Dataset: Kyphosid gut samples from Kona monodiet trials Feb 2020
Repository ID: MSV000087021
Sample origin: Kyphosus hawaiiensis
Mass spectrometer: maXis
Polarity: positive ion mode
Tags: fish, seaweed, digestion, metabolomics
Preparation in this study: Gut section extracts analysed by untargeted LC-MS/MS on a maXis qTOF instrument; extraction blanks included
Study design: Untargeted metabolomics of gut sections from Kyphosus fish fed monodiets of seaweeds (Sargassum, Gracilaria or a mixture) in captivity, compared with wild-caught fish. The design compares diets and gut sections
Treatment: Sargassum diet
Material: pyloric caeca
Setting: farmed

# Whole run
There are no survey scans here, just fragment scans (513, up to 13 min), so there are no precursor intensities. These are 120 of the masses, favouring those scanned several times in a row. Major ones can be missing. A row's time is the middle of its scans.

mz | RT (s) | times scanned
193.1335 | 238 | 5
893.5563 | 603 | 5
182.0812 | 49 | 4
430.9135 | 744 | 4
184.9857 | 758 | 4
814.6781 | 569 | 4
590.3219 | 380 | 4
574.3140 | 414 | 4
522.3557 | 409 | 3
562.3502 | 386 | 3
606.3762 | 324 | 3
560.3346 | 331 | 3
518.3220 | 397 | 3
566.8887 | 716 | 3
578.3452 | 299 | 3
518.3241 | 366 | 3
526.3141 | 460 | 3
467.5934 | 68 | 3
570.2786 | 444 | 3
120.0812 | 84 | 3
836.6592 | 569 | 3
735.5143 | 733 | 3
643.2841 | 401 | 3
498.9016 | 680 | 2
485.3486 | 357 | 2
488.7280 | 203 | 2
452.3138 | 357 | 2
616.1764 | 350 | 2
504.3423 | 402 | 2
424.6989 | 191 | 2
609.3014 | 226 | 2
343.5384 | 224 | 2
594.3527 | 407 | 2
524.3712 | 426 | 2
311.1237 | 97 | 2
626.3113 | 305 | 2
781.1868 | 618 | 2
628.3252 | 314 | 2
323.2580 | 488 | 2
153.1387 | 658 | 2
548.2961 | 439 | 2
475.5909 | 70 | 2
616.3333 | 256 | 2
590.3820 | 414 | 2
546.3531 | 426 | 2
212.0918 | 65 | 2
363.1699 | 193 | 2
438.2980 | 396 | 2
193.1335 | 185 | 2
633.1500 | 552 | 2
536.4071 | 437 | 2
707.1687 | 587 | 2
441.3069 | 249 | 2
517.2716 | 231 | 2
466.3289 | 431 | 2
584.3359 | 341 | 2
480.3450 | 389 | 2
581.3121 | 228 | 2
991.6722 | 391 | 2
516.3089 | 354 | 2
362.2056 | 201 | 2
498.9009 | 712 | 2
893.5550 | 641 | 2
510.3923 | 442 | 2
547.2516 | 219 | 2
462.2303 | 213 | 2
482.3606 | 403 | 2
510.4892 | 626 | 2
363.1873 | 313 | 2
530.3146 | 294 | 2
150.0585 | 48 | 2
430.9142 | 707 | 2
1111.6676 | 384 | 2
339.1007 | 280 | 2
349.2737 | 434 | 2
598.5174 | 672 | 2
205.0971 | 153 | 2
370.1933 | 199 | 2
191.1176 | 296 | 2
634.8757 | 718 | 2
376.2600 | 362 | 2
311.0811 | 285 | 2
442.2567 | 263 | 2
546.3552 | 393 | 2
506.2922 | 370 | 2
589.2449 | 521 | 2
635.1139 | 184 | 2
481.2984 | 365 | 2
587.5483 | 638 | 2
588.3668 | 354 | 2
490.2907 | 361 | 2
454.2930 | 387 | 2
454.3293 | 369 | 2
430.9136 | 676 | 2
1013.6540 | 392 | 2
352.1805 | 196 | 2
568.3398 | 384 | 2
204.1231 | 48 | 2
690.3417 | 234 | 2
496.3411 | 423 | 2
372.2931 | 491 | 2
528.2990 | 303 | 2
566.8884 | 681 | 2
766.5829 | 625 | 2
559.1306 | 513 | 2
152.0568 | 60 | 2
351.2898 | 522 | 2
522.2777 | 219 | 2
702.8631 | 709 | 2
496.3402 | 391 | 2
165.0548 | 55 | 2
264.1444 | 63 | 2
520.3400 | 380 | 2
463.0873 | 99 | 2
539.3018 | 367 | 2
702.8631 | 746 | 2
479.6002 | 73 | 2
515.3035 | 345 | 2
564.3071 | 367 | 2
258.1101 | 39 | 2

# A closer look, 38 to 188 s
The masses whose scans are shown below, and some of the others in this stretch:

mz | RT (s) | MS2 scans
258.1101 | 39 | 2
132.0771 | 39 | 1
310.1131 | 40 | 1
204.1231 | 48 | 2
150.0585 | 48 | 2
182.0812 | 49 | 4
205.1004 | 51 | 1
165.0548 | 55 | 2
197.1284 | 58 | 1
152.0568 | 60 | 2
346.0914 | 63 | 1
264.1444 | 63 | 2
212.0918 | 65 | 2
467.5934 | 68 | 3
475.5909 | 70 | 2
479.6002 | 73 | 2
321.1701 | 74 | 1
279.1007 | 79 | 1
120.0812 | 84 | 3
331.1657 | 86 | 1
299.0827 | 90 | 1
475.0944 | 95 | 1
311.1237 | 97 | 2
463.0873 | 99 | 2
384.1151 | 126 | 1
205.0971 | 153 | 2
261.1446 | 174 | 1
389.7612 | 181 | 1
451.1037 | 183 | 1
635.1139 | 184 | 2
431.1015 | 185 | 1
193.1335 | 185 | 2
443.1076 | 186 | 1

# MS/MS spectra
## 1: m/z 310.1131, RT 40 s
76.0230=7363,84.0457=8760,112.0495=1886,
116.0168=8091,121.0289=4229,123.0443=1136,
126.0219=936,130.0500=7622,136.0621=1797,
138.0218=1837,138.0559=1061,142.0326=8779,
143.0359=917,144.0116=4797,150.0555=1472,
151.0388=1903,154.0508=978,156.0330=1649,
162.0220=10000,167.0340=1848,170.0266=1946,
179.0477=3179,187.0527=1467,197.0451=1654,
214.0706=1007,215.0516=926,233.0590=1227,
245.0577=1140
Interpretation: Ion formula probably C11H20NO9+. Much of the strong signal is not assigned to this ion.

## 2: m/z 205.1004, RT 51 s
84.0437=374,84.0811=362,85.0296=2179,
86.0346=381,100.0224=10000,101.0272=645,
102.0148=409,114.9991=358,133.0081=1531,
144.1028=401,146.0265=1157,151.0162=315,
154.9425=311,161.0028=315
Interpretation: Ranked ion formulas (unconfirmed): C8H17N2O2S+, score 0.11. Neutral losses: C3H9N to 146.0265.

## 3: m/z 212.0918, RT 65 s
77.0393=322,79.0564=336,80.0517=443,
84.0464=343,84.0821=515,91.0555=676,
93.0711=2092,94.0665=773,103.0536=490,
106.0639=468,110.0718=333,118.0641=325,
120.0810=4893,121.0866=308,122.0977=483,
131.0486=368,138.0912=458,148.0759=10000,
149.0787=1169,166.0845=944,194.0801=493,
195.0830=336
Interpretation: Ion formula probably C10H14NO4+. The call may need more than this one scan.
Assigned peaks:
  m/z 148.0759 C9H10NO+ (CH2O2 + H2O lost)
  m/z 138.0912 C8H12NO+ (C2H2O3 lost)
  m/z 122.0977 C8H12N+ (C2H2O4 lost)
  m/z 120.0810 C8H10N+ (C2H4O4 lost)
  m/z 103.0536 C8H7+

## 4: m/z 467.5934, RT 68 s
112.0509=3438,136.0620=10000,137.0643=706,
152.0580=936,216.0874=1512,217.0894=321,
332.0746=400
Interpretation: Small ions: 136.0620 C5H6N5+, 112.0509 C4H6N3O+. Possible markers: 136.0620 (protonated adenine).

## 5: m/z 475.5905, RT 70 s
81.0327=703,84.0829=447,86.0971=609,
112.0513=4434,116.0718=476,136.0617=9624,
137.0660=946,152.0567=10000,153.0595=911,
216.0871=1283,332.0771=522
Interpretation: Small ions: 136.0617 C5H6N5+, 112.0513 C4H6N3O+, 86.0971 C5H12N+. Possible markers: 136.0617 (protonated adenine).

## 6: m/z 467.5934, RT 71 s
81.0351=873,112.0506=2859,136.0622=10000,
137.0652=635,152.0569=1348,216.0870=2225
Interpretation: Small ions: 136.0622 C5H6N5+, 112.0506 C4H6N3O+. Possible markers: 136.0622 (protonated adenine).

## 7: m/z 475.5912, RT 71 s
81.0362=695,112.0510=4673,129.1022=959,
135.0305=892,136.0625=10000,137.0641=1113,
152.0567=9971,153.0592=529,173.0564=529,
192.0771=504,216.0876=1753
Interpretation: Small ions: 173.0564 C6H9N2O4+, 136.0625 C5H6N5+, 135.0305 C5H3N4O+, 129.1022 C6H13N2O+, 112.0510 C4H6N3O+. Possible markers: 136.0625 (protonated adenine).

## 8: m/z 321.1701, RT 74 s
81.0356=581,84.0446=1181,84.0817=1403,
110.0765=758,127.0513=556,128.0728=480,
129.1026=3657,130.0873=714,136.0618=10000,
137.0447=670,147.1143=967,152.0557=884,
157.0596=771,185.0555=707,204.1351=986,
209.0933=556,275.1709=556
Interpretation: Small ions: 129.1026 C6H13N2O+, 84.0446 C4H6NO+.

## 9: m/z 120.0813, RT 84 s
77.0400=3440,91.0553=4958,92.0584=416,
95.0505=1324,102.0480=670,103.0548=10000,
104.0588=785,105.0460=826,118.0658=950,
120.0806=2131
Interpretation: Ion formula probably C8H10N+. Possibly formed in the source.
Assigned peaks:
  m/z 120.0806 C8H10N+ precursor
  m/z 103.0548 C8H7+ (NH3 lost)
  m/z 91.0553 C7H7+ (CH3N lost)

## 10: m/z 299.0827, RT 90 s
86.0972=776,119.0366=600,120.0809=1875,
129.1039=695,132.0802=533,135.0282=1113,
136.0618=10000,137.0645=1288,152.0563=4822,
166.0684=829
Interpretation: Small ions: 120.0809 C8H10N+, 86.0972 C5H12N+. Possible markers: 120.0809 (phenylalanine immonium).

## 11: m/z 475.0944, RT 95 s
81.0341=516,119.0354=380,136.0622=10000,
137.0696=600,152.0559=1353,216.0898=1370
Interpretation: Small ions: 136.0622 C5H6N5+, 81.0341 C5H5O+. Possible markers: 136.0622 (protonated adenine).

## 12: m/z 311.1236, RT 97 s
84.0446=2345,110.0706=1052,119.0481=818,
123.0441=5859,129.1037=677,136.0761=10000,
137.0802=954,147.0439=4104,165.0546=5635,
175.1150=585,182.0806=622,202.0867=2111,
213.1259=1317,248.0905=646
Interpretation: Formula C14H18N2O6, ion [M+H]+. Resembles Glutamyltyrosine (NC(CCC(=O)NC(Cc1ccc(O)cc1)C(=O)O)C(=O)O) but not peak for peak; possibly an isomer.
Assigned peaks:
  m/z 202.0867 C12H12NO2+
  m/z 165.0546 C9H9O3+
  m/z 147.0439 C9H7O2+
  m/z 136.0761 C8H10NO+
  m/z 123.0441 C7H7O2+
  m/z 84.0446 C4H6NO+

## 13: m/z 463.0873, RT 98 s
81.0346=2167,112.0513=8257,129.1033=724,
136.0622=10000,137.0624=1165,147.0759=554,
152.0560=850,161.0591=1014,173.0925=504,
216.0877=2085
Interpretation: Small ions: 173.0925 C7H13N2O3+, 136.0622 C5H6N5+. Possible markers: 136.0622 (protonated adenine).

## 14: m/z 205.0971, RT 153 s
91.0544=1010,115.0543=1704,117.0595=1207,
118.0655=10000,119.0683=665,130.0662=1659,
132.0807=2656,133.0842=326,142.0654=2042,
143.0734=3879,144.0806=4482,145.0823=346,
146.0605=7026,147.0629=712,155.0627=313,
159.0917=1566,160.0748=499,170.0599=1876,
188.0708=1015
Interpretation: Putatively Tryptophan (C11H12N2O2, [M+H]+): c12ccccc1c(CC(N)C(=O)O)c[nH]2 Regioisomers cannot be ruled out by MS2.
Assigned peaks:
  m/z 188.0708 C11H10NO2+ (NH3 lost)
  m/z 170.0599 C11H8NO+ (H2O + NH3 lost)
  m/z 159.0917 C10H11N2+ tryptophan immonium
  m/z 146.0605 C9H8NO+ (C2H5NO lost)
  m/z 144.0806 C10H10N+ (CH3NO2 lost)
  m/z 143.0734 C10H9N+•
  m/z 142.0654 C10H8N+ (CH5NO2 lost)
  m/z 132.0807 C9H10N+ from *Cc1c[nH]c2ccccc12
  m/z 130.0662 C9H8N+ indolylmethyl (quinolinium)
  m/z 118.0655 C8H8N+ from *c1c[nH]c2ccccc12
  m/z 115.0543 C9H7+ (C2H6N2O2 lost)
  m/z 91.0544 C7H7+

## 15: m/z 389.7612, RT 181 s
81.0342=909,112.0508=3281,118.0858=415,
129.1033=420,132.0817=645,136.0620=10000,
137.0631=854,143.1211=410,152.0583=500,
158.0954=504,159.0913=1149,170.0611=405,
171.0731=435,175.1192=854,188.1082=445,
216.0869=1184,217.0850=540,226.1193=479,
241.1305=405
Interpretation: Small ions: 136.0620 C5H6N5+, 132.0817 C9H10N+, 112.0508 C4H6N3O+, 81.0342 C5H5O+. Possible markers: 136.0620 (protonated adenine).

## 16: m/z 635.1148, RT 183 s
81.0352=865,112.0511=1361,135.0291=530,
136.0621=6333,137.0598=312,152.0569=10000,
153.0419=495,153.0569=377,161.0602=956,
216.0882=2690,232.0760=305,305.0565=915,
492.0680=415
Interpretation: Small ions: 136.0621 C5H6N5+, 112.0511 C4H6N3O+. Possible markers: 136.0621 (protonated adenine).

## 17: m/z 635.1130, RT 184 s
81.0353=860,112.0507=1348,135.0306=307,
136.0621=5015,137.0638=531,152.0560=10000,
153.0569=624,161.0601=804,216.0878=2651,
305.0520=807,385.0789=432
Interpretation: Small ions: 136.0621 C5H6N5+, 112.0507 C4H6N3O+. Possible markers: 136.0621 (protonated adenine).

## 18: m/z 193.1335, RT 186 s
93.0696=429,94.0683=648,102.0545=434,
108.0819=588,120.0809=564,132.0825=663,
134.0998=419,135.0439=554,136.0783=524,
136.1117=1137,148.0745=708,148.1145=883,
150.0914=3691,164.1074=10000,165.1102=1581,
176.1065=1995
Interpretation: Ion formula probably C11H17N2O+. The call may need more than this one scan.
Assigned peaks:
  m/z 164.1074 C10H14NO+ (CH3N lost)
  m/z 150.0914 C9H12NO+ (C2H5N lost)
  m/z 136.1117 C9H14N+ (C2H3NO lost)
  m/z 120.0809 C8H10N+ (C3H7NO lost)
  m/z 108.0819 C7H10N+ (C4H7NO lost)
  m/z 93.0696 C7H9+

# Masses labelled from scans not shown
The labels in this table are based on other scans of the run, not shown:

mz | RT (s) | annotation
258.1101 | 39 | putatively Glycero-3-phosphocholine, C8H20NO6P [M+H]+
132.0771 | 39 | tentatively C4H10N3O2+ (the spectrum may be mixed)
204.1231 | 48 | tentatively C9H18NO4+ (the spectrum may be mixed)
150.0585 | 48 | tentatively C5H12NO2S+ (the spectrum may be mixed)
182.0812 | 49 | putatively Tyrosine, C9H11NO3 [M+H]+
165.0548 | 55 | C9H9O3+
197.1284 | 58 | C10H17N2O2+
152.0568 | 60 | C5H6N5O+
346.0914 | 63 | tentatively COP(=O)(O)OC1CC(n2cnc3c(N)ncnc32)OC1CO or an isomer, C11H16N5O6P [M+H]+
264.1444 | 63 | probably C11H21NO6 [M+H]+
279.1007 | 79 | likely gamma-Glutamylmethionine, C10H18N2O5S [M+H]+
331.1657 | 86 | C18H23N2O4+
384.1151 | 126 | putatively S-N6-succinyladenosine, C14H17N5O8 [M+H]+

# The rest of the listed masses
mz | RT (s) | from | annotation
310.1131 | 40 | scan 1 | tentatively C11H20NO9+ (the spectrum may be mixed)
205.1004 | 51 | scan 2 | unknown
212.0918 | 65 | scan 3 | tentatively C10H14NO4+
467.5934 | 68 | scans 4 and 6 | unknown
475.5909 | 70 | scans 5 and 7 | unknown
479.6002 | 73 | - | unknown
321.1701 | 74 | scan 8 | unknown
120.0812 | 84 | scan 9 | tentatively C8H10N+
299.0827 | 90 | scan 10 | unknown
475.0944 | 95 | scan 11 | unknown
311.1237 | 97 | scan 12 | tentatively Glutamyltyrosine or an isomer, C14H18N2O6 [M+H]+
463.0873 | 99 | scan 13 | unknown
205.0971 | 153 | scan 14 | putatively Tryptophan, C11H12N2O2 [M+H]+
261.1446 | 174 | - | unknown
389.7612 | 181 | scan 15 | unknown
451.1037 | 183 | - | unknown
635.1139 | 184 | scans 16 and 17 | unknown
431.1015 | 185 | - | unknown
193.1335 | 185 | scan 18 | tentatively C11H17N2O+
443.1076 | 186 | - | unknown